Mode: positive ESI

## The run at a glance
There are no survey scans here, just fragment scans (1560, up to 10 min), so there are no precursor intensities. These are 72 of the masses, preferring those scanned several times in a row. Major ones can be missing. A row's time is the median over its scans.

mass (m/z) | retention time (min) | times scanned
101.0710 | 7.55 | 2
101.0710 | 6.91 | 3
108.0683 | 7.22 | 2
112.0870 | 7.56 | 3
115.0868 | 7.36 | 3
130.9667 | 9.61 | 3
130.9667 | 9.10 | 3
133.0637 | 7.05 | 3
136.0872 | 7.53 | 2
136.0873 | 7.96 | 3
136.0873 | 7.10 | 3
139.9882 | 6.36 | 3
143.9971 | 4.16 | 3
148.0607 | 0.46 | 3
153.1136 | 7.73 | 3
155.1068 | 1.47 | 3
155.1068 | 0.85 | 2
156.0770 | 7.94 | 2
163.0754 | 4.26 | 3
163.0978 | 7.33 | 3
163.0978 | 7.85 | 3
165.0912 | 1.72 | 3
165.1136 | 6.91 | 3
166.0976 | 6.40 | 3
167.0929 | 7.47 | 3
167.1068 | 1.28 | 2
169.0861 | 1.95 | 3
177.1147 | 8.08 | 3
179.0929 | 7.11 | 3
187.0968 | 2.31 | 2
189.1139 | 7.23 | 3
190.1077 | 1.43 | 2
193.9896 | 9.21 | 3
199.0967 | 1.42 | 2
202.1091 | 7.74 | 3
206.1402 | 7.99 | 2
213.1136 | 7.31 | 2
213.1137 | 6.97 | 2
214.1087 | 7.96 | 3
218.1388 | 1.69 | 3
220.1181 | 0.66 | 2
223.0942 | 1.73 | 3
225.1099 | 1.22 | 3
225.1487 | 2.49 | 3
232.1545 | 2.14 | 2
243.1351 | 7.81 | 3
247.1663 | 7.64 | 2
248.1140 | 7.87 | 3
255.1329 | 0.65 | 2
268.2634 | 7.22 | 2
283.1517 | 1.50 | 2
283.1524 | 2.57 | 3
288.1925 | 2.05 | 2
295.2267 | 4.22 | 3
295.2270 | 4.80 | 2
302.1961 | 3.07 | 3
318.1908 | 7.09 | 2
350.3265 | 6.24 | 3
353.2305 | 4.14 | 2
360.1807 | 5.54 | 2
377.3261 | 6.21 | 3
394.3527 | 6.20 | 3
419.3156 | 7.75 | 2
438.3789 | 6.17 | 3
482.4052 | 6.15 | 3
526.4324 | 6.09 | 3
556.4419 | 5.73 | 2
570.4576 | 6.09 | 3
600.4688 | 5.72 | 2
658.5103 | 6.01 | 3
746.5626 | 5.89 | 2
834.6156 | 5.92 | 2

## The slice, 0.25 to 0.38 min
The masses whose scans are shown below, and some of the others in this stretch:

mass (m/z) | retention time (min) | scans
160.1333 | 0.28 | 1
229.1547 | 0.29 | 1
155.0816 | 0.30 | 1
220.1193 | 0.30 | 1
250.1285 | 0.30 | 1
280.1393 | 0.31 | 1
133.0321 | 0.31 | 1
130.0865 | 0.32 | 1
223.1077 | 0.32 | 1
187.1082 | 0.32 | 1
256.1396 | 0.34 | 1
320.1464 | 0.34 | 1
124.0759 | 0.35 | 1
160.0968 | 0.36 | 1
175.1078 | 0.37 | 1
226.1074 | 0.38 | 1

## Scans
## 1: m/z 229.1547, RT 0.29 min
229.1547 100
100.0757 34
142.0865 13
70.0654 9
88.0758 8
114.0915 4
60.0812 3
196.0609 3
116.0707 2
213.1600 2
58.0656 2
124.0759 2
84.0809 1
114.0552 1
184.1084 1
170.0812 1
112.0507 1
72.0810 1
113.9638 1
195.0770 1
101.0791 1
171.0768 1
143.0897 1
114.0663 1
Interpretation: Likely formula C11H20N2O3 ([M+H]+, ion C11H21N2O3+). (p = 0.71).
Peak formulas, by exact mass: 58.0656 C3H8N+ (loss of C8H13NO3); 60.0812 C3H10N+ (loss of C8H11NO3); 70.0654 C4H8N+ (loss of C7H13NO3); 84.0809 C5H10N+ (loss of C6H11NO3); 88.0758 C4H10NO+ (loss of C7H11NO2); 100.0757 C5H10NO+ (loss of C6H11NO2); 114.0552 C5H8NO2+ (loss of C6H13NO); 114.0915 C6H12NO+ (loss of C5H9NO2); 116.0707 C5H10NO2+ (loss of C6H11NO); 124.0759 C7H10NO+ (loss of C4H11NO2); 142.0865 C7H12NO2+ (loss of C4H9NO); 170.0812 C8H12NO3+ (loss of C3H9N); 229.1547 C11H21N2O3+ precursor

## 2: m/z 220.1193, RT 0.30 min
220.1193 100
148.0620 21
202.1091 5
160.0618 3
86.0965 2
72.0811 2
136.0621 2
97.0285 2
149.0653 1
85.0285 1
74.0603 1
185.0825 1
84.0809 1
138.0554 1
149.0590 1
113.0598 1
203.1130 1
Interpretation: Likely Zeatin, CC(=CCNc1nc[nH]c2ncnc1-2)CO (C10H13N5O, [M+H]+). (p = 0.90).
Peak formulas, by exact mass: 72.0811 C4H10N+ (loss of C6H4N4O); 74.0603 C3H8NO+ (loss of C7H6N4); 136.0621 C5H6N5+ protonated adenine; 148.0620 C6H6N5+ from *CNc1nc[nH]c2ncnc1-2; 160.0618 C7H6N5+ (loss of C3H8O); 185.0825 C10H9N4+ (loss of H2O + NH3); 202.1091 C10H12N5+ (loss of H2O); 220.1193 C10H14N5O+ precursor
Chance of each structure for C10H13N5O [M+H]+: Zeatin, CC(=CCNc1nc[nH]c2ncnc1-2)CO 0.90; not listed 0.10

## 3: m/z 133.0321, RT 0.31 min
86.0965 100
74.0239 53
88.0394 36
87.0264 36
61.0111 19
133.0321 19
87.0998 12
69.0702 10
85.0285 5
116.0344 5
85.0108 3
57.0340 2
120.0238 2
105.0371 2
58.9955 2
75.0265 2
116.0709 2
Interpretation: Neutral losses: CH2O2 to 87.0264. Low-mass fragments fit 69.0702 C5H9+.

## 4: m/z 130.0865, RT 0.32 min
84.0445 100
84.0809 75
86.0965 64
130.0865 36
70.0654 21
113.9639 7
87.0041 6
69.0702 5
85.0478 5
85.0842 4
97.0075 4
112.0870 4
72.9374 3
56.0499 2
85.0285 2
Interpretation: Likely formula C6H11NO2 ([M+H]+, ion C6H12NO2+). (p = 0.90).
Peak formulas, by exact mass: 69.0702 C5H9+ (loss of CH3NO2); 70.0654 C4H8N+ (loss of C2H4O2); 84.0445 C4H6NO+ (loss of C2H6O); 84.0809 C5H10N+ (loss of CH2O2); 86.0965 C5H12N+ (loss of CO2); 130.0865 C6H12NO2+ precursor

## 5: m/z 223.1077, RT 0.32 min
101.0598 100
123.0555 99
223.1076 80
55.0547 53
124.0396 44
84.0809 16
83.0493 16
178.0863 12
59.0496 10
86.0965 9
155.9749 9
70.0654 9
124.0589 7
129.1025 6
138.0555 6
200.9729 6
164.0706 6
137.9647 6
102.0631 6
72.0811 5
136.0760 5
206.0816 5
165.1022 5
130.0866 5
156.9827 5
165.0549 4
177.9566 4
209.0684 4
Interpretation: Tentatively 5-(3-carbamoylpyridin-1-ium-1-yl)pentanoic acid, NC(=O)c1ccc[n+](CCCCC(=O)O)c1 (C11H15N2O3, [M]+). (p = 0.51).
Peak formulas, by exact mass: 55.0547 C4H7+ (loss of C7H8N2O3); 59.0496 C3H7O+ (loss of C8H8N2O2); 70.0654 C4H8N+ (loss of C7H7NO3); 72.0811 C4H10N+ (loss of C7H5NO3); 83.0493 C5H7O+ (loss of C6H8N2O2); 84.0809 C5H10N+ (loss of C6H5NO3); 86.0965 C5H12N+ (loss of C6H3NO3); 101.0598 C5H9O2+ (loss of C6H6N2O); 123.0555 C6H7N2O+ (loss of C5H8O2); 124.0396 C6H6NO2+ (loss of C5H9NO); 130.0866 C6H12NO2+ (loss of C5H3NO); 136.0760 C8H10NO+ (loss of C3H5NO2); 138.0555 C7H8NO2+ (loss of C4H7NO); 164.0706 C9H10NO2+ (loss of C2H5NO); 165.0549 C9H9O3+ (loss of C2H6N2); 165.1022 C9H13N2O+ (loss of C2H2O2); 178.0863 C10H12NO2+ (loss of CH3NO); 206.0816 C11H12NO3+ (loss of NH3); 223.1076 C11H15N2O3+ precursor
Chance of each structure for C11H15N2O3 [M]+: 5-(3-carbamoylpyridin-1-ium-1-yl)pentanoic acid, NC(=O)c1ccc[n+](CCCCC(=O)O)c1 0.51; 5-(4-carbamoylpyridin-1-ium-1-yl)pentanoic acid, NC(=O)c1cc[n+](CCCCC(=O)O)cc1 0.12; not listed 0.37

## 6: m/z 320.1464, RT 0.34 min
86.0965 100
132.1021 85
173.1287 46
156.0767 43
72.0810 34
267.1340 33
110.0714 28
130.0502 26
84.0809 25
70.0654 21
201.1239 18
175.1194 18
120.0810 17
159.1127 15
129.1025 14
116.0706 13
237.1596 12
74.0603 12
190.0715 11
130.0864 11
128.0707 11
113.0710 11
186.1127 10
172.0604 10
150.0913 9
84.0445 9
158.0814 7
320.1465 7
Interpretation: Tentative composition C12H22N3O7+. (p = 0.68).
Peak formulas, by exact mass: 70.0654 C4H8N+; 72.0810 C4H10N+; 74.0603 C3H8NO+; 84.0445 C4H6NO+; 84.0809 C5H10N+; 86.0965 C5H12N+; 110.0714 C5H8N3+; 113.0710 C5H9N2O+; 116.0706 C5H10NO2+; 120.0810 C8H10N+; 128.0707 C6H10NO2+ (loss of C6H12N2O5); 129.1025 C6H13N2O+ (loss of C6H9NO6); 130.0502 C5H8NO3+ (loss of C7H14N2O4); 130.0864 C6H12NO2+ (loss of C6H10N2O5); 132.1021 C6H14NO2+ (loss of C6H8N2O5); 150.0913 C9H12NO+ (loss of C3H10N2O6); 156.0767 C6H10N3O2+ (loss of C6H12O5); 159.1127 C7H15N2O2+ (loss of C5H7NO5); 172.0604 C7H10NO4+ (loss of C5H12N2O3); 173.1287 C8H17N2O2+ (loss of C4H5NO5); 186.1127 C9H16NO3+ (loss of C3H6N2O4); 190.0715 C7H12NO5+ (loss of C5H10N2O2); 201.1239 C9H17N2O3+ (loss of C3H5NO4); 320.1465 C12H22N3O7+ precursor

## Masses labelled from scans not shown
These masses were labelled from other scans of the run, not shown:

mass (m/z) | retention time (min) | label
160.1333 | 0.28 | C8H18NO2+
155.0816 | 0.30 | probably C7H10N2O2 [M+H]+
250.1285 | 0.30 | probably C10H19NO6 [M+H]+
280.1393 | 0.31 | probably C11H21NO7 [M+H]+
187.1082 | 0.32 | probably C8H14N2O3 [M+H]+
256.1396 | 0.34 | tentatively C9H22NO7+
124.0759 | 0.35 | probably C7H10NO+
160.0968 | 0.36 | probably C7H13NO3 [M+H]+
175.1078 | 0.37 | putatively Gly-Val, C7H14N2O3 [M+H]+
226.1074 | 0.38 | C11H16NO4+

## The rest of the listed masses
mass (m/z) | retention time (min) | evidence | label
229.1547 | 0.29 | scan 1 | probably C11H20N2O3 [M+H]+
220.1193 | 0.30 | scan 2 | likely Zeatin, C10H13N5O [M+H]+
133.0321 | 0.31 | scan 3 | unknown
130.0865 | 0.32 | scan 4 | probably C6H11NO2 [M+H]+
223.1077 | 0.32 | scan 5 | tentatively 5-(3-carbamoylpyridin-1-ium-1-yl)pentanoic acid, C11H15N2O3 [M]+
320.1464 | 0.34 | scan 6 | tentatively C12H22N3O7+